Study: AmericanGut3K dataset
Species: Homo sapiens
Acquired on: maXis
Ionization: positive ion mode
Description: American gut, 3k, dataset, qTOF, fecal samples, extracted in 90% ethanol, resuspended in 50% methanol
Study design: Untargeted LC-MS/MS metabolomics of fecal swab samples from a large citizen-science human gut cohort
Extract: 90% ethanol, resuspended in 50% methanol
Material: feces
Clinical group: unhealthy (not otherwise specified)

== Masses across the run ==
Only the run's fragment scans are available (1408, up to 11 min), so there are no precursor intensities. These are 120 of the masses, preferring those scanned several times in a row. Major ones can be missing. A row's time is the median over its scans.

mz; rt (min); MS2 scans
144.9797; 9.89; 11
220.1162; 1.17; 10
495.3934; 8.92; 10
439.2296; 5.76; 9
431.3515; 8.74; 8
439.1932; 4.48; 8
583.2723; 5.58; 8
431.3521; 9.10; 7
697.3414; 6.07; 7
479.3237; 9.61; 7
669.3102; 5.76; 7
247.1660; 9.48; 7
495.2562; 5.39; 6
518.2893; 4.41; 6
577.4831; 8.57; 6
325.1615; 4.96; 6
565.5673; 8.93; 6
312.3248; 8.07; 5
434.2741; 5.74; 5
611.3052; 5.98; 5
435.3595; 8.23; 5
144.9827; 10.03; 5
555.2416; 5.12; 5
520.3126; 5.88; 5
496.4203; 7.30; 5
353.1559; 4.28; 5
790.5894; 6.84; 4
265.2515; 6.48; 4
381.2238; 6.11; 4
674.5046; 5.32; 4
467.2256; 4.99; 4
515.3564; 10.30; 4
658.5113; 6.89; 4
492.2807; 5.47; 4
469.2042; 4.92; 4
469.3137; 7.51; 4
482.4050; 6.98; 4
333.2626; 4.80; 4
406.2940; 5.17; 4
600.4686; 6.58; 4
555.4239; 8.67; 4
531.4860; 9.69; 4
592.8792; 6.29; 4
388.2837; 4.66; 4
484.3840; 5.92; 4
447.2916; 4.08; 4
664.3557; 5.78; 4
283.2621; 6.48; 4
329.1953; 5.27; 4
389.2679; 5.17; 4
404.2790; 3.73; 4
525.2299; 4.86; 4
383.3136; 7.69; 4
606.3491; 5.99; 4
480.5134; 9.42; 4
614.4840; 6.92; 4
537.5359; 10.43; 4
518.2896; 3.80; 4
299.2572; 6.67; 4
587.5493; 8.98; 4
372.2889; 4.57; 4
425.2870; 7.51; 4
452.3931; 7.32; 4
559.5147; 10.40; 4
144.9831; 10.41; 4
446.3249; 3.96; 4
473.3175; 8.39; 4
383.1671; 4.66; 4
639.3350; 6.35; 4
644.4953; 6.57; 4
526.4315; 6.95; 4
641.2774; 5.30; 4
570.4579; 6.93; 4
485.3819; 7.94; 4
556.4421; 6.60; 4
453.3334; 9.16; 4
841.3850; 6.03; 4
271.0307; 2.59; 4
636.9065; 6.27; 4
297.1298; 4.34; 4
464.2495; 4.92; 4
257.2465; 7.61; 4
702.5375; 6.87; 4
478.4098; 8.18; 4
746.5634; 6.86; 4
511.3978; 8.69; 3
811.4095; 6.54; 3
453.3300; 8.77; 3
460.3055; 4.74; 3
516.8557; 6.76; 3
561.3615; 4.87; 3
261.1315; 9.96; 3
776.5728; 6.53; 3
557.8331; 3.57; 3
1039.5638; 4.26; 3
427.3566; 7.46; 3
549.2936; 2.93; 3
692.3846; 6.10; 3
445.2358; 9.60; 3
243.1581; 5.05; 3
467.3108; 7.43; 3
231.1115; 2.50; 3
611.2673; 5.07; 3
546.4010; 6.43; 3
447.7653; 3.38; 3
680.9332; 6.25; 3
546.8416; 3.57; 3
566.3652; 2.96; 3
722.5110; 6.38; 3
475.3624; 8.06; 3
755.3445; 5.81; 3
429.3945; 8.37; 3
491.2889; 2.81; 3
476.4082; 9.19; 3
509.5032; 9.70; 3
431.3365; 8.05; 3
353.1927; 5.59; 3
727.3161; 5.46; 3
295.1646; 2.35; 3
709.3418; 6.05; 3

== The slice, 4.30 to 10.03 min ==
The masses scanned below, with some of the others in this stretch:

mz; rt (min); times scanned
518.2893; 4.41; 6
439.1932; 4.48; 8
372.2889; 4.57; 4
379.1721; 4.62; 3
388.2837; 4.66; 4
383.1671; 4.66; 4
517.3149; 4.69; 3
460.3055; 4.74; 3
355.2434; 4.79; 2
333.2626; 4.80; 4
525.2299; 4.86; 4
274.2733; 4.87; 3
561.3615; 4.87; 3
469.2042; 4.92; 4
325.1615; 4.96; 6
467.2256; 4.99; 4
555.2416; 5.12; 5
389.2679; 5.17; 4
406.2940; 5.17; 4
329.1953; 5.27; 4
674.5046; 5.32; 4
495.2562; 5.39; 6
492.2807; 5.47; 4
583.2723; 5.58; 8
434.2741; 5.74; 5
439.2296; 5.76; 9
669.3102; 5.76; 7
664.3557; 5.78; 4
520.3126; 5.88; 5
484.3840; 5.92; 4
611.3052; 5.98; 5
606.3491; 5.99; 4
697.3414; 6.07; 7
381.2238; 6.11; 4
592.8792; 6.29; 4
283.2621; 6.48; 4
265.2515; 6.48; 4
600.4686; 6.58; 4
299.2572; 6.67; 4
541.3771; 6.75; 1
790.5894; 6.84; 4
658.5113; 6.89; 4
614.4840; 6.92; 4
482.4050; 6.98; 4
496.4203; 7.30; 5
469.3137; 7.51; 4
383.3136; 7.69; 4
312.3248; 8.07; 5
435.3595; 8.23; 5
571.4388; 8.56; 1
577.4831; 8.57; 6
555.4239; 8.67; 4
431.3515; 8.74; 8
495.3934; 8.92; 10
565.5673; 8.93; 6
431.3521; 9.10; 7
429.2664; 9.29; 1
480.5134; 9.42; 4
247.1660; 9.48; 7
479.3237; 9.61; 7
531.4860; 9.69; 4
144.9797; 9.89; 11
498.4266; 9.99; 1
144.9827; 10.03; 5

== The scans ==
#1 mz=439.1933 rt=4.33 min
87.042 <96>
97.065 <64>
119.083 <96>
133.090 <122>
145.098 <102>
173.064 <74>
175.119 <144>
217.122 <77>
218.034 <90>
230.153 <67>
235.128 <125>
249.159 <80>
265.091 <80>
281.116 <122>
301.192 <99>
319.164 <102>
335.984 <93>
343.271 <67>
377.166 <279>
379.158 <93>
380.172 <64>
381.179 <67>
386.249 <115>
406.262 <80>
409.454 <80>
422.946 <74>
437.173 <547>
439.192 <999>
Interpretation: Best ion formula, uncertain: C20H32NaO9+. A better scan would help confirm this.

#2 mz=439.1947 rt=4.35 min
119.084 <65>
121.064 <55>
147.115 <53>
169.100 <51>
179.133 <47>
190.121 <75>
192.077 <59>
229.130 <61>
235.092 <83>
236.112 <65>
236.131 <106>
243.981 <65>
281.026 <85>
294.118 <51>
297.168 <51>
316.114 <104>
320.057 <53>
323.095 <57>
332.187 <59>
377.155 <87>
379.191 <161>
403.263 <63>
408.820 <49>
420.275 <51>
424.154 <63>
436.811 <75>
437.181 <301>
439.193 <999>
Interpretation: Best ion formula, uncertain: C20H32NaO9+. A better scan would help confirm this.

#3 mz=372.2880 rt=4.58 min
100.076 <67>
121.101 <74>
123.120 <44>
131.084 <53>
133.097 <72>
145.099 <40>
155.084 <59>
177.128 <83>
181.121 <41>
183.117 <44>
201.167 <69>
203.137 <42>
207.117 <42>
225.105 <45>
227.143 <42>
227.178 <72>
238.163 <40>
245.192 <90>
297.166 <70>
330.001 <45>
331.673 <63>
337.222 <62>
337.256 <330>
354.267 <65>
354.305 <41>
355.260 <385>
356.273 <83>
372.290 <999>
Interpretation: Best ion formula, uncertain: C24H38NO2+.

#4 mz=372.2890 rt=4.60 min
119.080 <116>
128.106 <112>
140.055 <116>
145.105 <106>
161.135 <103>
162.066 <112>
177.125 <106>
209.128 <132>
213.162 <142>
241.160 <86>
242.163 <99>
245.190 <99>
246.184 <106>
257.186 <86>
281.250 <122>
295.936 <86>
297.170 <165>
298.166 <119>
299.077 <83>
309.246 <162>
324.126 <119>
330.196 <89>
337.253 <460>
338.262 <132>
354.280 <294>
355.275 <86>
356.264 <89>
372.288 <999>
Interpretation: Best ion formula, uncertain: C24H38NO2+.

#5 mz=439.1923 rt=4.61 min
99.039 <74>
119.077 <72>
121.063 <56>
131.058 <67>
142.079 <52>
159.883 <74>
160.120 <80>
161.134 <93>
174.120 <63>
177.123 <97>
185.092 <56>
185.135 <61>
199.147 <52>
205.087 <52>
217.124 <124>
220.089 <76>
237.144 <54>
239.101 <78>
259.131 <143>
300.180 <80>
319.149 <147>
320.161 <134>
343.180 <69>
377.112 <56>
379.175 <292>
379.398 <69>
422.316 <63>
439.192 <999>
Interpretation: Best ion formula, uncertain: C20H32NaO9+. A better scan would help confirm this.

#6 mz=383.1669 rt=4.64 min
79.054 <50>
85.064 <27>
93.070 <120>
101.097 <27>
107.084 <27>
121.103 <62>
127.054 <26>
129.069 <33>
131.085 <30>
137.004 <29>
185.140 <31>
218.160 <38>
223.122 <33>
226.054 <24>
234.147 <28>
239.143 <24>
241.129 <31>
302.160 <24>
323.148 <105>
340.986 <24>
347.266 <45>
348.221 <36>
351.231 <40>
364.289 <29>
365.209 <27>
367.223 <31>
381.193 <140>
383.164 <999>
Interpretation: Best ion formula, uncertain: C17H28NaO8+. A better scan would help confirm this.

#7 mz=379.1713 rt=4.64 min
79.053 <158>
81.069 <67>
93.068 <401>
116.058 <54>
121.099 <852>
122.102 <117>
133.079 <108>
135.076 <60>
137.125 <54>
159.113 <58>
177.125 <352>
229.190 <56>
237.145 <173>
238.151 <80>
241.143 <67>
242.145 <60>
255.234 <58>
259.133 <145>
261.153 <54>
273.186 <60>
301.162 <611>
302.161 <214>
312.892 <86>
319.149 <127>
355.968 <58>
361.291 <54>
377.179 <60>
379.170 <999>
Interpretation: Best ion formula, uncertain: C18H28NaO7+. A better scan would help confirm this. Confidence 0.76.
Fragment ions:
m/z 379.170 precursor
m/z 259.133 C16H19O3+
m/z 241.143 C13H21O4+ loss of C5H7NaO3
m/z 237.145 C12H22NaO3+ loss of C6H6O4
m/z 177.125 C10H18NaO+
m/z 81.069 C6H9+
m/z 79.053 C6H7+

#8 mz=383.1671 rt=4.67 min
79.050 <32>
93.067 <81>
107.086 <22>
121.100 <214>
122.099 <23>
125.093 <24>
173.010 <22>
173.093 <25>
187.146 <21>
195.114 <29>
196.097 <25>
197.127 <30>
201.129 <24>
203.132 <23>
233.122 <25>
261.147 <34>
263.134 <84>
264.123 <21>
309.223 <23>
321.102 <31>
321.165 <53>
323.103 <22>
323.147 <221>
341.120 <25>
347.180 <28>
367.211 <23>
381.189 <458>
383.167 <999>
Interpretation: Best ion formula, uncertain: C17H28NaO8+. A better scan would help confirm this.

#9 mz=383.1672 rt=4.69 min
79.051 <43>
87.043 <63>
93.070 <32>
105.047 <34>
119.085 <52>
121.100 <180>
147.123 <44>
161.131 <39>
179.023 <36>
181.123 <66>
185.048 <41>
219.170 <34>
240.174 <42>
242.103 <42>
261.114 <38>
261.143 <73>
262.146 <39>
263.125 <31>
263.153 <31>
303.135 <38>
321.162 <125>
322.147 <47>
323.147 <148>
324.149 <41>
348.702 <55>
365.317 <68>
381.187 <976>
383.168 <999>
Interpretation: Best ion formula, uncertain: C17H28NaO8+. A better scan would help confirm this.

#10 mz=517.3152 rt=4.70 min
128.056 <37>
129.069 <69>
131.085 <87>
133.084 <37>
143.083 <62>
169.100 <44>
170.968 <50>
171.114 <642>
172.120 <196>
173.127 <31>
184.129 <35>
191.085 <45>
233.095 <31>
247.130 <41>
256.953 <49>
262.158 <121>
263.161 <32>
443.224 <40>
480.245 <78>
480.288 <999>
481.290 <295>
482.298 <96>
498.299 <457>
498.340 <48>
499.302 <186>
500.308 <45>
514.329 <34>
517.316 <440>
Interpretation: Small ions: 131.085 C10H11+, 129.069 C10H9+.

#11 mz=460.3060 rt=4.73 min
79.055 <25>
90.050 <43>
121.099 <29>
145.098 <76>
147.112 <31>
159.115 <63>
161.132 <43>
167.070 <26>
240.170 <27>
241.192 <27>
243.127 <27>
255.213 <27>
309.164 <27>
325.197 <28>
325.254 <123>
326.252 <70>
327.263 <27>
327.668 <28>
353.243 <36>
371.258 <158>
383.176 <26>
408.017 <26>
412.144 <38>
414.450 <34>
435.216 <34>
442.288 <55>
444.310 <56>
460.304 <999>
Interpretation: Best ion formula, uncertain: C27H42NO5+.

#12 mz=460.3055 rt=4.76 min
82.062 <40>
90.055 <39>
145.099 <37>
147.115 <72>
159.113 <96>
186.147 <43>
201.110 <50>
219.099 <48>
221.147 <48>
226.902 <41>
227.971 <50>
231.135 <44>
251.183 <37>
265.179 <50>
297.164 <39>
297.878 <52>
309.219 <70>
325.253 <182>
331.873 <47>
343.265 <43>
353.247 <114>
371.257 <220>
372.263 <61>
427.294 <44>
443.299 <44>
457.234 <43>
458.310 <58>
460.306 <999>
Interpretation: Best ion formula, uncertain: C27H42NO5+. A better scan would help confirm this.

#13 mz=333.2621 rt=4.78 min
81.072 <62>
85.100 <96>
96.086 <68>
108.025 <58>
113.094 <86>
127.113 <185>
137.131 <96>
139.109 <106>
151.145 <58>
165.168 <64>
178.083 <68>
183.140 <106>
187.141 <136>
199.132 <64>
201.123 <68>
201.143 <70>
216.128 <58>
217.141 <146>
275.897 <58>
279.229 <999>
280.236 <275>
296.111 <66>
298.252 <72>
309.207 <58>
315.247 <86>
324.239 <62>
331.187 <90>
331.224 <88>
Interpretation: C18H37O5+; most likely C18H36O5 as [M+H]+. No structure assigned. A better scan would help confirm this. Confidence 0.76.
Fragment ions:
m/z 279.229 C18H31O2+ loss of 3 H2O

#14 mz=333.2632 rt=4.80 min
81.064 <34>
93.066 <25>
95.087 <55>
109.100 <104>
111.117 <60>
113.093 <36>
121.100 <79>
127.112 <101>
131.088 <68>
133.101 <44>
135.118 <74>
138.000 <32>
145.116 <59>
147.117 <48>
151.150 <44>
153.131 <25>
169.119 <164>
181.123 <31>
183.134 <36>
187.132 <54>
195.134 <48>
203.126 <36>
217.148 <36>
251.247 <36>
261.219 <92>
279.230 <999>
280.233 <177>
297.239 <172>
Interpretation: Composition C18H37O5+; not identified further. A better scan would help confirm this. Confidence 0.96.
Candidates for C18H36O5 [M+H]+, with the chance of each:
Isophloionolic acid, O=C(O)CCCCCCCC(O)C(O)CCCCCCCCO (0.07)
9,10,12-trihydroxyoctadecanoic acid, CCCCCCC(O)CC(O)C(O)CCCCCCCC(=O)O (0.04)
9,10,13-trihydroxystearic acid, CCCCCC(O)CCC(O)C(O)CCCCCCCC(=O)O (0.04)
something else (0.85)
Fragment ions:
m/z 279.230 C18H31O2+ loss of 3 H2O
m/z 261.219 C18H29O+
m/z 187.132 C10H19O3+ loss of C8H18O2
m/z 147.117 C11H15+
m/z 133.101 C10H13+
m/z 127.112 C8H15O+
m/z 111.117 C8H15+
m/z 109.100 C8H13+

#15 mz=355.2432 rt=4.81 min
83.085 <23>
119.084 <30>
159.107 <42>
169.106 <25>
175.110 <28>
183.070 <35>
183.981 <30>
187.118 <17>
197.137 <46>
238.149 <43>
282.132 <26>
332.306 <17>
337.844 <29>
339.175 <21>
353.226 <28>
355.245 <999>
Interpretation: Comes out with scan 13, and together they fit one molecule, C18H36O5, as [M+H]+ there and [M+Na]+ here. So this ion is probably C18H36NaO5+.

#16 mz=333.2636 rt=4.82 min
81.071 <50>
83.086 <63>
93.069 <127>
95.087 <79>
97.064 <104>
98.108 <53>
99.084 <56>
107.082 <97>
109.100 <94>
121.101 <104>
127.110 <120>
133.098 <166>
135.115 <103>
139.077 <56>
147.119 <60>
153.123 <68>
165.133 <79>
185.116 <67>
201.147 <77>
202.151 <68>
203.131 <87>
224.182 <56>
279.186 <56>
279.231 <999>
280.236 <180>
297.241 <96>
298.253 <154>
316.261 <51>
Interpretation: C18H37O5+; most likely C18H36O5 as [M+H]+. No structure assigned. Confidence 0.82. Class: Fatty Acyls.
Fragment ions:
m/z 297.241 C18H33O3+ loss of 2 H2O
m/z 279.231 C18H31O2+ loss of 3 H2O
m/z 121.101 C9H13+
m/z 109.100 C8H13+
m/z 97.064 C6H9O+
m/z 93.069 C7H9+
m/z 83.086 C6H11+
m/z 81.071 C6H9+

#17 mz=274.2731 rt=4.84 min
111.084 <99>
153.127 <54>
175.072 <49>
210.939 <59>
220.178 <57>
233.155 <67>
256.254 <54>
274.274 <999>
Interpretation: Composition C16H36NO2+; not identified further. A better scan would help confirm this.

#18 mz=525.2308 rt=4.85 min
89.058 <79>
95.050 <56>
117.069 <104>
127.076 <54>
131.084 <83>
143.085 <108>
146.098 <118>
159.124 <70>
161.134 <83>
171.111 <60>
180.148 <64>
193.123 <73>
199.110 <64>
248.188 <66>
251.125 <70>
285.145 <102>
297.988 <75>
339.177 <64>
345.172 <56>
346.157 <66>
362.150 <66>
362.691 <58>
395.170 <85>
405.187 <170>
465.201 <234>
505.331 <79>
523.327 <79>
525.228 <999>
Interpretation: Best ion formula, uncertain: C24H38NaO11+. A better scan would help confirm this.

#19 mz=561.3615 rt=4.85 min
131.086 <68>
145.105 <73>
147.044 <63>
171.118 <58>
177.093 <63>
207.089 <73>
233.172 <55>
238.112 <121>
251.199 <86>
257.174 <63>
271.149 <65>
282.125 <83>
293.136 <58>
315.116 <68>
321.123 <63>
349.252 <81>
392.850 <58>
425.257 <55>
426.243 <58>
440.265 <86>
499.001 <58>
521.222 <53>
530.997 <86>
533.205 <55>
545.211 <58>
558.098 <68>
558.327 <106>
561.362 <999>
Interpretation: Best ion formula, uncertain: C27H54NaO10+. This ion alone may not settle the call.

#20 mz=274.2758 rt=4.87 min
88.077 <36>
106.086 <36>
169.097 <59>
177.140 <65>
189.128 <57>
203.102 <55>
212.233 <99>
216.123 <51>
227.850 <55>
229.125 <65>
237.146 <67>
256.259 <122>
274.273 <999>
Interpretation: Composition C16H36NO2+; not identified further. A better scan would help confirm this.

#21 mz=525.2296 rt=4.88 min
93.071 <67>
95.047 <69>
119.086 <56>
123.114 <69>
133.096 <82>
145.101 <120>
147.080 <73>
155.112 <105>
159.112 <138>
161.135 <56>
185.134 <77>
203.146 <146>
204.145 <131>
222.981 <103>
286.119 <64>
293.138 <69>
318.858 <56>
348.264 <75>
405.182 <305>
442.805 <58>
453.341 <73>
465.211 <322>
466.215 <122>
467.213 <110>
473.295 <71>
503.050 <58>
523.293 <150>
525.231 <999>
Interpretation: Best ion formula, uncertain: C24H38NaO11+. A better scan would help confirm this.

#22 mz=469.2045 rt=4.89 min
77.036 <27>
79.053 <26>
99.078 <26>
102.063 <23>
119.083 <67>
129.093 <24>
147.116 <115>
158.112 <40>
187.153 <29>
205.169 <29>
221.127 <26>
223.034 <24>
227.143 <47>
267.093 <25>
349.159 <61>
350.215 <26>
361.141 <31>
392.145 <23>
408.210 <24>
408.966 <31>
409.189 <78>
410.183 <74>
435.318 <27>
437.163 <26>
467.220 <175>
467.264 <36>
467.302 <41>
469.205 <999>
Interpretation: Small ions: 147.116 C11H15+.

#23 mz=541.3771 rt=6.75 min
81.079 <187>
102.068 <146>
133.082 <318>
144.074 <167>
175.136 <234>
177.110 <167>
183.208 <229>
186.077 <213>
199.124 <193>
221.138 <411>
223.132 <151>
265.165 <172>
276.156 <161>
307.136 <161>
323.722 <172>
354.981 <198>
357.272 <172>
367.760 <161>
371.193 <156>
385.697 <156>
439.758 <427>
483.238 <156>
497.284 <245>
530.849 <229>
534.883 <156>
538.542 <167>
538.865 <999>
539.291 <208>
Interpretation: Best ion formula, uncertain: C30H53O8+. A better scan would help confirm this.

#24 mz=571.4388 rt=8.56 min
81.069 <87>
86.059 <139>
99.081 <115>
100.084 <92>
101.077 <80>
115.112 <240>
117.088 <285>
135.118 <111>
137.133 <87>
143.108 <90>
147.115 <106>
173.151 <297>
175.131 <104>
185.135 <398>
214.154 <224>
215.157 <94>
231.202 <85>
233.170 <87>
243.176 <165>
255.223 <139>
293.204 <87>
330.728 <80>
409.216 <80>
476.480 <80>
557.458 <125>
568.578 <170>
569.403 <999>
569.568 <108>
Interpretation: Small ions: 137.133 C10H17+, 86.059 C4H8NO+.

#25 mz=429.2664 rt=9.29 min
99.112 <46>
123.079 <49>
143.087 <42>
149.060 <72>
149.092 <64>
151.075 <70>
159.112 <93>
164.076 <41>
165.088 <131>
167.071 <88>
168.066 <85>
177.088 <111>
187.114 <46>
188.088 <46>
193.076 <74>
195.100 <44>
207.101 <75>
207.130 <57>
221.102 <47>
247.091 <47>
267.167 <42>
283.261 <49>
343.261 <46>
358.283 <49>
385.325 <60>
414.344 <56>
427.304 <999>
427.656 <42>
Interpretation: Small ions: 168.066 C8H10NO3+, 149.092 C5H13N2O3+.

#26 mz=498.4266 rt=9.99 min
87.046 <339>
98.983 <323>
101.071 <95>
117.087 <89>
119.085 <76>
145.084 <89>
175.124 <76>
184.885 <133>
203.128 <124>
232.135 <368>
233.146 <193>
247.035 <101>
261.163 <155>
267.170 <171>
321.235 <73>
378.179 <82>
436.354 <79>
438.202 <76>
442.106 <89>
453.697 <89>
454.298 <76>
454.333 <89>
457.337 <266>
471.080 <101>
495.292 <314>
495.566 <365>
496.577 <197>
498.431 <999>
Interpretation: Small ions: 119.085 C9H11+, 101.071 C4H9N2O+.

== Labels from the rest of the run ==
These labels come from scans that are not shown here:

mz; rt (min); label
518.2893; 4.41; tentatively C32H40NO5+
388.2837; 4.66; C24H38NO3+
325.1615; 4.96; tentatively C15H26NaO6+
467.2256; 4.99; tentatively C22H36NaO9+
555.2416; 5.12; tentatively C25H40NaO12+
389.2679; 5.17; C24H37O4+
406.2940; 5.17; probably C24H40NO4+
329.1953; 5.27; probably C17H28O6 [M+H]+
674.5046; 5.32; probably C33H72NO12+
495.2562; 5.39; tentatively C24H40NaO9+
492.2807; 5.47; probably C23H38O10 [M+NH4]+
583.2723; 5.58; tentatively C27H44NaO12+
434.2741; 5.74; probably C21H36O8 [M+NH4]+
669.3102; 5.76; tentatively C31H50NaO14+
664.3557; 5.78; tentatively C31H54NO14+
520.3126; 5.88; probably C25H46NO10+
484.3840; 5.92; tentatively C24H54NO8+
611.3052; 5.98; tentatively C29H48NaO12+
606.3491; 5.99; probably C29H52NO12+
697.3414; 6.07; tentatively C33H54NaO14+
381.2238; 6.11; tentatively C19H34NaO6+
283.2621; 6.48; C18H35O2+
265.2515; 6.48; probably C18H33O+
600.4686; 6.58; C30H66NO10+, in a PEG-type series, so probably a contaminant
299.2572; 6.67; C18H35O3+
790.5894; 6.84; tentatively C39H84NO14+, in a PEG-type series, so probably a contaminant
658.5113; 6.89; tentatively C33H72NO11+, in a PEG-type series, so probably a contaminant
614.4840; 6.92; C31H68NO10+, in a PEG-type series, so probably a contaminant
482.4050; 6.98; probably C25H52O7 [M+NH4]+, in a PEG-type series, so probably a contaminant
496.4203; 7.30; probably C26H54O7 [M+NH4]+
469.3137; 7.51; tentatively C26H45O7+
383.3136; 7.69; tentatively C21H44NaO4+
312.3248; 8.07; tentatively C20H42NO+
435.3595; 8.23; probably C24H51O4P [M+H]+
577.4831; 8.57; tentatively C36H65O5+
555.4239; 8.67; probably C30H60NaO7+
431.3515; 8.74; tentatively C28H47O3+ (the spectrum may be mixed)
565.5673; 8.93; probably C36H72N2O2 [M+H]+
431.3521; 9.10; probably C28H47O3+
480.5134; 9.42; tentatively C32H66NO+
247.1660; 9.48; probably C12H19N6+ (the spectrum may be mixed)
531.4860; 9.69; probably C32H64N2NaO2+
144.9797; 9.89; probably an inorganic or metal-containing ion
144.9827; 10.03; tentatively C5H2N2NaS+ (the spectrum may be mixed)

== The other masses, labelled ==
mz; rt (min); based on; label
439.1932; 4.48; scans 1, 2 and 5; tentatively C20H32NaO9+
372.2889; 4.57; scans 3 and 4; tentatively C24H38NO2+
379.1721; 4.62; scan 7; tentatively C18H28NaO7+
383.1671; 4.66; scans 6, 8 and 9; tentatively C17H28NaO8+
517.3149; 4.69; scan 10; unassigned
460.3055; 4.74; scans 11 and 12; tentatively C27H42NO5+
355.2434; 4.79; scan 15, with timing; probably [M+Na]+ of the molecule that gives 333.2626 (C18H36O5)
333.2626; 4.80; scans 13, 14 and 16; probably C18H36O5 [M+H]+
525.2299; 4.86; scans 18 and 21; tentatively C24H38NaO11+
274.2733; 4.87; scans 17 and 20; probably C16H36NO2+
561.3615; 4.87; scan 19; tentatively C27H54NaO10+
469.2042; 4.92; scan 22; unassigned
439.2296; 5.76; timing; probably [M+Na]+ of the molecule that gives 434.2741 (C21H36O8)
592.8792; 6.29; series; likely an ethoxylated polymer, one of a series 44.026 Da apart in neutral mass
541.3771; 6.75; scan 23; tentatively C30H53O8+
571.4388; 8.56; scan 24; unassigned
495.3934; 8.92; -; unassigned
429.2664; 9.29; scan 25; unassigned
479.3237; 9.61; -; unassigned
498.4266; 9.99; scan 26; unassigned

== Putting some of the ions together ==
- At 4.80 min, 2 masses probably come from one molecule, C18H36O5: 333.2626 [M+H]+ and 355.2434 [M+Na]+.
- At 5.74 min, 2 masses probably come from one molecule, C21H36O8: 434.2741 [M+NH4]+ and 439.2296 [M+Na]+.